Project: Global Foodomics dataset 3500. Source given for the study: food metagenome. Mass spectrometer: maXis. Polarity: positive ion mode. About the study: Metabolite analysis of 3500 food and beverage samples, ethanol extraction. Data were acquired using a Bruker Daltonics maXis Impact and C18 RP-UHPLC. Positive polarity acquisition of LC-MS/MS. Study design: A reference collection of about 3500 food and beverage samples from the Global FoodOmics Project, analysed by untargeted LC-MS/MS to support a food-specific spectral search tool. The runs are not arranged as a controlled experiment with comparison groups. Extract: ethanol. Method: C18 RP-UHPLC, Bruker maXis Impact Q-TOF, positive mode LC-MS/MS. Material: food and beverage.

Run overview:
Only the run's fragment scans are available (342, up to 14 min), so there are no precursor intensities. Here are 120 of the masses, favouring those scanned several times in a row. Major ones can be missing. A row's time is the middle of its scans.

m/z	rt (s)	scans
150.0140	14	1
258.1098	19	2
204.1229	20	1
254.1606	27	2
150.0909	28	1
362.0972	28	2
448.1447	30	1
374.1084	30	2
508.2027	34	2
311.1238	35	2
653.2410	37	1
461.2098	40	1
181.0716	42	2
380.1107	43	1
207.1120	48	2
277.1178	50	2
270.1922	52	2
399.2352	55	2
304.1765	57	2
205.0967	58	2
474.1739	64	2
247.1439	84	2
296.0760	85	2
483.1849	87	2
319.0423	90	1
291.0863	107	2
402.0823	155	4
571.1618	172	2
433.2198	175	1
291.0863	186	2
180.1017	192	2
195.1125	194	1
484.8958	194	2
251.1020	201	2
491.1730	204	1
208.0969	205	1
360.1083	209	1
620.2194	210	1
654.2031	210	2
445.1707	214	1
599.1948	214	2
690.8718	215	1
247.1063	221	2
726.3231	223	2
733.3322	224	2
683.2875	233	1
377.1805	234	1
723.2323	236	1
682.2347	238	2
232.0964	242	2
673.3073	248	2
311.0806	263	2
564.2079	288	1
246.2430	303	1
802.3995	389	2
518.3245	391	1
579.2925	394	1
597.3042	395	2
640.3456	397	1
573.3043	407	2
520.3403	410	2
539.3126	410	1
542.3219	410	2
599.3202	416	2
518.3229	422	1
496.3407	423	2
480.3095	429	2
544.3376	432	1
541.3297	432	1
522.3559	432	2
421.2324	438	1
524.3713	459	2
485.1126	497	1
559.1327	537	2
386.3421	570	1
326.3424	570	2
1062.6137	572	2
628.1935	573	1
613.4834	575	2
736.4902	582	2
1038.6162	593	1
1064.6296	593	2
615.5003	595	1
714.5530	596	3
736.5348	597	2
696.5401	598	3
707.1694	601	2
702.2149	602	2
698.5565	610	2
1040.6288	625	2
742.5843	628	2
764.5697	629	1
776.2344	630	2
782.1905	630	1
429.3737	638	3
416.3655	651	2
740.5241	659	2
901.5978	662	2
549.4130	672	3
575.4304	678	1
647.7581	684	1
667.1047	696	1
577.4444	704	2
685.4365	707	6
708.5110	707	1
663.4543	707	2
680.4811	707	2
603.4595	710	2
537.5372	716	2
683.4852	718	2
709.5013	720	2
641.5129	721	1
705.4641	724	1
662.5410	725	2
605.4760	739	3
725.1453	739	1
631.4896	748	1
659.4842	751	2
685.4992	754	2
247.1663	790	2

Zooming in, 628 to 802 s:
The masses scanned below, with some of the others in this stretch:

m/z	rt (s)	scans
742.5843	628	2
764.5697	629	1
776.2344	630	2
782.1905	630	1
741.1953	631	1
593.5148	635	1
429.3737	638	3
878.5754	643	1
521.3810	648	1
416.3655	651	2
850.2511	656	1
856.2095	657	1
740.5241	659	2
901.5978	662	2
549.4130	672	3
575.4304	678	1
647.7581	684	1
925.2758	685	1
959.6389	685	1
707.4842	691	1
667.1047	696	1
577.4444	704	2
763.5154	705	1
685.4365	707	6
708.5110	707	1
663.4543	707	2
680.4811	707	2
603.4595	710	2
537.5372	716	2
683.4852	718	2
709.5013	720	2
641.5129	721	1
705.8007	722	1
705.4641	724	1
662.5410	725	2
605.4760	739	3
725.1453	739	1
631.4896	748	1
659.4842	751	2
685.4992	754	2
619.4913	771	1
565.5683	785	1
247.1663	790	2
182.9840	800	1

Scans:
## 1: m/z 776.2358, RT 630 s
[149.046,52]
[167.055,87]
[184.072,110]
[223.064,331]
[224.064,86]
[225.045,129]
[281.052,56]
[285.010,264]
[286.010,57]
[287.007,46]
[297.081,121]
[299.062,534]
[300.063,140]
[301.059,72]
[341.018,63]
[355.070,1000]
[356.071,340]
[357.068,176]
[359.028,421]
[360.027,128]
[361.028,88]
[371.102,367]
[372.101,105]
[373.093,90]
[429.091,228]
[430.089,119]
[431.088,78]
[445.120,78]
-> Reads as siloxane background ion. (p = 0.95)

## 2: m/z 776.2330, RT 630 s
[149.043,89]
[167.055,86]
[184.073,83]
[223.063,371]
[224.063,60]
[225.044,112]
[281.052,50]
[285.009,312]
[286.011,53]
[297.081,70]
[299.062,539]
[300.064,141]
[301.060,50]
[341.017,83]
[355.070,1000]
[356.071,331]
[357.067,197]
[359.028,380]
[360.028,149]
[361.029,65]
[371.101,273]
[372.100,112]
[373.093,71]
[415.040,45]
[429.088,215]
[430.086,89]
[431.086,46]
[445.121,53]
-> Reads as siloxane background ion. (p = 0.95)

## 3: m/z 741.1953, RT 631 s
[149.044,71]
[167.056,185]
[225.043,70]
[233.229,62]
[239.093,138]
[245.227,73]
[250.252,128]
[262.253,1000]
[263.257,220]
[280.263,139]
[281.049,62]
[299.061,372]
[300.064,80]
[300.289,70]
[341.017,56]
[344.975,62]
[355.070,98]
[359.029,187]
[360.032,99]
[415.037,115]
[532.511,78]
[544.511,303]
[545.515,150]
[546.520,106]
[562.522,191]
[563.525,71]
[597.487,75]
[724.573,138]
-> Reads as siloxane background ion. (p = 0.95)

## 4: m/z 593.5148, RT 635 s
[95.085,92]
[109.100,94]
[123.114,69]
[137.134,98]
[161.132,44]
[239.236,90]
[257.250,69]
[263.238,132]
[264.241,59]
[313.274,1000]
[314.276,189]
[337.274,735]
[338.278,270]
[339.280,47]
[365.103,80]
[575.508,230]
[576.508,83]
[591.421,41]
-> Tentative composition C37H69O5+.
Annotated peaks: m/z 337.274 C21H37O3+; m/z 313.274 C19H37O3+; m/z 239.236 C16H31O+; m/z 161.132 C12H17+; m/z 95.085 C7H11+

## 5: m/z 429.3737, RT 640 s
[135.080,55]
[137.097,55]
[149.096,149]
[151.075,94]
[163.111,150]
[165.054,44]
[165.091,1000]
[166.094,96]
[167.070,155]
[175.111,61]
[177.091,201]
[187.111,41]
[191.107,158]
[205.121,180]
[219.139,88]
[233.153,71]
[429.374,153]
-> Tentative composition C29H49O2+. (p = 0.58).
Annotated peaks: m/z 429.374 C29H49O2+ (precursor); m/z 233.153 C15H21O2+; m/z 205.121 C13H17O2+; m/z 191.107 C12H15O2+; m/z 187.111 C13H15O+; m/z 177.091 C11H13O2+; m/z 175.111 C12H15O+; m/z 165.091 C10H13O2+; m/z 163.111 C11H15O+; m/z 151.075 C9H11O2+; m/z 149.096 C10H13O+; m/z 135.080 C9H11O+

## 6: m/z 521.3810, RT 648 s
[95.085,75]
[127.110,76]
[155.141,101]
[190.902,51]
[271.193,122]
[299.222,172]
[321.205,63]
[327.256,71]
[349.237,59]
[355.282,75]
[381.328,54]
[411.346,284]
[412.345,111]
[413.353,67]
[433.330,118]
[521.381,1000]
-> Tentative composition C29H54NaO6+. This scan alone may not settle the call.

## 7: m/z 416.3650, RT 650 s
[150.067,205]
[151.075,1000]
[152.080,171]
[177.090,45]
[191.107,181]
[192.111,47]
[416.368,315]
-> Formula candidates: C24H51NO2P+ 0.11.

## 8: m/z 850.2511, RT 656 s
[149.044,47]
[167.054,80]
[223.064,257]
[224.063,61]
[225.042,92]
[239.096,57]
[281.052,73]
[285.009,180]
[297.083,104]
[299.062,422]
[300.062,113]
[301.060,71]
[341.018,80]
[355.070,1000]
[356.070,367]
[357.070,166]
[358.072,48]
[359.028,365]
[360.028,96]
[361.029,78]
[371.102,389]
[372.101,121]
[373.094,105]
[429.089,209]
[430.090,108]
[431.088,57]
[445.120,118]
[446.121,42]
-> Reads as siloxane background ion. (p = 0.95)

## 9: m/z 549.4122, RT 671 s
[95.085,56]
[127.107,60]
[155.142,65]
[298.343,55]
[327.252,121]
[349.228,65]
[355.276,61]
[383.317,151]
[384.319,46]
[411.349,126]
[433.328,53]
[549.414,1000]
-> Tentative composition C31H58NaO6+. This scan alone may not settle the call.

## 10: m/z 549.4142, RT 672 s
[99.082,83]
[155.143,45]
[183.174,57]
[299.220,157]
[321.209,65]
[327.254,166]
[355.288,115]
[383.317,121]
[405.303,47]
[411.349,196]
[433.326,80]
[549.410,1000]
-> Tentative composition C31H58NaO6+. This scan alone may not settle the call.

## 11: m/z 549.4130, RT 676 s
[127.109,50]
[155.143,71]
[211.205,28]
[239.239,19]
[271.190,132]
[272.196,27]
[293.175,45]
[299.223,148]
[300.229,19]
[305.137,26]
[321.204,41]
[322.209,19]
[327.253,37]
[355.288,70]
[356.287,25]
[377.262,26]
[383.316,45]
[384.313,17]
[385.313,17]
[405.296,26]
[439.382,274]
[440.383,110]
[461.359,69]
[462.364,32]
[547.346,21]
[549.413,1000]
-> Composition C31H58NaO6+; not identified further. (p = 0.98). Likely class: Glycerolipids.
Annotated peaks: m/z 549.413 C31H58NaO6+ (precursor); m/z 405.296 C23H42NaO4+; m/z 383.316 C23H43O4+; m/z 327.253 C19H35O4+; m/z 321.204 C17H30NaO4+; m/z 293.175 C17H25O4+; m/z 271.190 C15H27O4+; m/z 211.205 C14H27O+; m/z 155.143 C10H19O+

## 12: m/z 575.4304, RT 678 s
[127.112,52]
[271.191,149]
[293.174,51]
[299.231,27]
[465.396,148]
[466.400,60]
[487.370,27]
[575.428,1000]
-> Composition C33H60NaO6+; not identified further. This scan alone may not settle the call.

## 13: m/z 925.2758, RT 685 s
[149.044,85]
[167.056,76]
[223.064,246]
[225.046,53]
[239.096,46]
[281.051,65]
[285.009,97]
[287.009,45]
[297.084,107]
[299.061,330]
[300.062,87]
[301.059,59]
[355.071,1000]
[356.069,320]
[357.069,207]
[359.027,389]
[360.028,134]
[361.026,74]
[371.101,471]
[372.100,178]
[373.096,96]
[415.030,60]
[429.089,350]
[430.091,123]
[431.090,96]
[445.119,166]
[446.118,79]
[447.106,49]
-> Reads as siloxane background ion. (p = 0.95)

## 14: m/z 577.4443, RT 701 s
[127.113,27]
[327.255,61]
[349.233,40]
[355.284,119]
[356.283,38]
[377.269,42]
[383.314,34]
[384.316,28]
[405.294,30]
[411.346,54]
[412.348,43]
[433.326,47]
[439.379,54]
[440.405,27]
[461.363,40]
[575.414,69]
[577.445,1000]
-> Tentative composition C33H62NaO6+.
Annotated peaks: m/z 577.445 C33H62NaO6+ (precursor); m/z 439.379 C27H51O4+; m/z 433.326 C25H46NaO4+; m/z 411.346 C25H47O4+; m/z 405.294 C23H42NaO4+; m/z 355.284 C21H39O4+; m/z 349.233 C19H34NaO4+

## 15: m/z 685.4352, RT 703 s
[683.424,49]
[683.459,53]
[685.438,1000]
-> Composition C42H63NaO4P+; not identified further. This ion alone may not settle the call.

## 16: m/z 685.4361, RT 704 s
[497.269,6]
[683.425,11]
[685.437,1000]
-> Composition C42H63NaO4P+; not identified further. This ion alone may not settle the call.

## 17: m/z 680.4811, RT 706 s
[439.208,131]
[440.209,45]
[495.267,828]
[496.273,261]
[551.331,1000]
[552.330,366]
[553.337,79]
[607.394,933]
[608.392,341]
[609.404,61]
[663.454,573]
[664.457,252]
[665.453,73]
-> Tentative composition C42H67NO4P+.

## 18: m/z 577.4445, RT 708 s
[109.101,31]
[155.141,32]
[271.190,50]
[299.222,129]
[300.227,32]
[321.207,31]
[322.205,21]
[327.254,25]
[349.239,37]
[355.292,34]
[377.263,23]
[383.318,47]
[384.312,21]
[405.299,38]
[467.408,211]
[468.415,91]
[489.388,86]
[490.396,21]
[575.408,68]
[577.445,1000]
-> Tentative composition C33H62NaO6+.
Annotated peaks: m/z 577.445 C33H62NaO6+ (precursor); m/z 489.388 C29H54NaO4+ (loss of C4H8O2); m/z 377.263 C21H38NaO4+; m/z 327.254 C19H35O4+; m/z 299.222 C17H31O4+; m/z 271.190 C15H27O4+; m/z 109.101 C8H13+

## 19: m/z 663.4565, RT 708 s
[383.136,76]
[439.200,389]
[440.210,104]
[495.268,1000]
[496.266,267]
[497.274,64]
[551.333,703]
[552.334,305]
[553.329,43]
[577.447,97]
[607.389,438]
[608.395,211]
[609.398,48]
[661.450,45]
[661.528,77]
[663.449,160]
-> Composition C42H64O4P+; not identified further.

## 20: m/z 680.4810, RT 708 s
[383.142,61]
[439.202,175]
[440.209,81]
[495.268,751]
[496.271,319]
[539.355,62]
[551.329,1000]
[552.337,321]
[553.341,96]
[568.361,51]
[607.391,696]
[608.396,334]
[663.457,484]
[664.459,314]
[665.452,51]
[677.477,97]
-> Likely Tris(2,4-di-tert-butylphenyl)phosphate, CC(C)(C)c1ccc(OP(=O)(Oc2ccc(C(C)(C)C)cc2C(C)(C)C)Oc2ccc(C(C)(C)C)cc2C(C)(C)C)c(C(C)(C)C)c1 (C42H63O4P, [M+NH4]+). (p = 0.80). Likely class: Organic phosphoric acids and derivatives.
Annotated peaks: m/z 664.459 C42H65O4P+•; m/z 607.391 C38H56O4P+ (loss of C4H11N); m/z 552.337 C34H49O4P+•; m/z 551.329 C34H48O4P+; m/z 439.202 C26H32O4P+
Chance of each structure for C42H63O4P [M+NH4]+: Tris(2,4-di-tert-butylphenyl)phosphate, CC(C)(C)c1ccc(OP(=O)(Oc2ccc(C(C)(C)C)cc2C(C)(C)C)Oc2ccc(C(C)(C)C)cc2C(C)(C)C)c(C(C)(C)C)c1 (0.80); not listed (0.20)

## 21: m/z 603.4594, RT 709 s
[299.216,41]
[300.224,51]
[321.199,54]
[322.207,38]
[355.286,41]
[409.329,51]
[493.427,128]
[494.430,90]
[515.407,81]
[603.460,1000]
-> Composition C35H64NaO6+; not identified further. This scan alone may not settle the call.

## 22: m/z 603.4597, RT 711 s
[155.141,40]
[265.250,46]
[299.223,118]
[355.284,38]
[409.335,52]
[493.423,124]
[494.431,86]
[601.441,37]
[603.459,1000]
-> Tentative composition C35H64NaO6+.
Annotated peaks: m/z 603.459 C35H64NaO6+ (precursor); m/z 355.284 C21H39O4+

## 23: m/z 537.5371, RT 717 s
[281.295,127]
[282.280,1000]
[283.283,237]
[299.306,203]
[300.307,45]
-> [M+H]+ of C34H68N2O2; a weak lead is N-[2-(hexadecanoylamino)ethyl]hexadecanamide, CCCCCCCCCCCCCCCC(=O)NCCNC(=O)CCCCCCCCCCCCCCC or something close to it. (p = 0.68). Likely class: Fatty Acyls.
Annotated peaks: m/z 299.306 C18H39N2O+; m/z 282.280 C18H36NO+; m/z 281.295 C18H37N2+

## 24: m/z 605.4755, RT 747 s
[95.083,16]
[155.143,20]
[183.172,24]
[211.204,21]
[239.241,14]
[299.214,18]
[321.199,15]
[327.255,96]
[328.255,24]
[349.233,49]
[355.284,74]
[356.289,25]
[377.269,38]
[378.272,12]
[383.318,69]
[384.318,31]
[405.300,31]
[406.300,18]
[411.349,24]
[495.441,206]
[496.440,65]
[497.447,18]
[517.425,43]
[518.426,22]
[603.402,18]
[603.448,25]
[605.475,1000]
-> Composition C35H66NaO6+; not identified further. This scan alone may not settle the call.

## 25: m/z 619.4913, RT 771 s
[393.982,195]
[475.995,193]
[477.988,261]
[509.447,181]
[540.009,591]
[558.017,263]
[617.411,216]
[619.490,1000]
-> Composition C36H68NaO6+; not identified further. This scan alone may not settle the call. Much of the strong signal is not assigned to this ion.

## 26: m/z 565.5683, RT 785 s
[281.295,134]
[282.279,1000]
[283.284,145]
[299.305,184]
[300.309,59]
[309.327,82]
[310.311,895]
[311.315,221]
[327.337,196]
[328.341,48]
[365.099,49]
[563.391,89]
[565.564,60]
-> [M+H]+ of C36H72N2O2; a weak lead is N-[2-(hexadecanoylamino)ethyl]octadecanamide, CCCCCCCCCCCCCCCCCC(=O)NCCNC(=O)CCCCCCCCCCCCCCC or something close to it. (p = 0.55). Likely class: Fatty Acyls.
Annotated peaks: m/z 565.564 C36H73N2O2+ (precursor); m/z 327.337 C20H43N2O+; m/z 310.311 C20H40NO+; m/z 309.327 C20H41N2+; m/z 299.305 C18H39N2O+; m/z 282.279 C18H36NO+; m/z 281.295 C18H37N2+

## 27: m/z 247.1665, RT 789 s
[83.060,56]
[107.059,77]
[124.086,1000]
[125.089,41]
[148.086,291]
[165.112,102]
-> Tentative composition C12H19N6+. (p = 0.74).
Annotated peaks: m/z 148.086 C8H10N3+ (loss of C4H9N3); m/z 124.086 C6H10N3+; m/z 107.059 C6H7N2+; m/z 83.060 C4H7N2+

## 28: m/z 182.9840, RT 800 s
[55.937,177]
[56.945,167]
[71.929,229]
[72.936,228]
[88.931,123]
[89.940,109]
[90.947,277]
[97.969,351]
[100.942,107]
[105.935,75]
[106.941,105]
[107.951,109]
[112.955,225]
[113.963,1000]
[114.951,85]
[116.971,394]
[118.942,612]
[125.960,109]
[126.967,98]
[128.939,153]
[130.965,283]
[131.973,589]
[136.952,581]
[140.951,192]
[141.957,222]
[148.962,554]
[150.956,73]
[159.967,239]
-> Reads as inorganic or metal-containing ion. (p = 0.80)

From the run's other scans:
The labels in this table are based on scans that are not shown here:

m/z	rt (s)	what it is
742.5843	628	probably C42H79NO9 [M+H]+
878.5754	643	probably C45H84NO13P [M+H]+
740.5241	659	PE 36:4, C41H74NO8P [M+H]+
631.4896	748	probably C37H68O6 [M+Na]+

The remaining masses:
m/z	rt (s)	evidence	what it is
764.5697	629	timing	probably [M+Na]+ of the molecule that gives 742.5843 (C42H79NO9)
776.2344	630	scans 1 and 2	probably a siloxane background ion
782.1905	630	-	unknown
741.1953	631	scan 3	probably a siloxane background ion
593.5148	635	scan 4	tentatively C37H69O5+
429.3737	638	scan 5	tentatively C29H49O2+
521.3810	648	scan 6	tentatively C29H54NaO6+
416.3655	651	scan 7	unknown
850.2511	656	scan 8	probably a siloxane background ion
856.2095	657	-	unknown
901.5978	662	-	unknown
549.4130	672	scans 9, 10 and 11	tentatively C31H58NaO6+
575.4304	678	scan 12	probably C33H60NaO6+
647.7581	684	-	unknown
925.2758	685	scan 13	probably a siloxane background ion
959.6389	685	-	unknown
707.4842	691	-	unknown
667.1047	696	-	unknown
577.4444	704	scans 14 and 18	tentatively C33H62NaO6+
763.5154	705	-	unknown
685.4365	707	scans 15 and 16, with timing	probably [M+Na]+ of the molecule that gives 680.4811 (likely Tris(2,4-di-tert-butylphenyl)phosphate), usually a lab contaminant
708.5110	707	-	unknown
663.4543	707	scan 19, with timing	probably [M+H]+ of the molecule that gives 680.4811 (likely Tris(2,4-di-tert-butylphenyl)phosphate), usually a lab contaminant
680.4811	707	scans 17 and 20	likely Tris(2,4-di-tert-butylphenyl)phosphate, C42H63O4P [M+NH4]+, usually a lab contaminant
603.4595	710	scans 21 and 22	probably C35H64NaO6+
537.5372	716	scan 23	tentatively N-[2-(hexadecanoylamino)ethyl]hexadecanamide or an isomer, C34H68N2O2 [M+H]+, usually a lab contaminant
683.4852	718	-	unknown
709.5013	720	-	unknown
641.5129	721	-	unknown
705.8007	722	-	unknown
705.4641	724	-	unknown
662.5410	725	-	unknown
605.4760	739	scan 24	probably C35H66NaO6+
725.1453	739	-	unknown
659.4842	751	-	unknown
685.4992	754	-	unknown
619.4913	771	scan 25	probably C36H68NaO6+ (the spectrum may be mixed)
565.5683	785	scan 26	tentatively N-[2-(hexadecanoylamino)ethyl]octadecanamide or an isomer, C36H72N2O2 [M+H]+, usually a lab contaminant
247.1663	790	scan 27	tentatively C12H19N6+
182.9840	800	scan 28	probably an inorganic or metal-containing ion

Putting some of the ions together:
- At 628 s, 2 masses probably come from one molecule, C42H79NO9: 742.5843 [M+H]+ and 764.5697 [M+Na]+.
- At 707 s, 3 masses probably come from one molecule, likely Tris(2,4-di-tert-butylphenyl)phosphate (C42H63O4P), usually a lab contaminant: 680.4811 [M+NH4]+, 663.4543 [M+H]+ and 685.4365 [M+Na]+.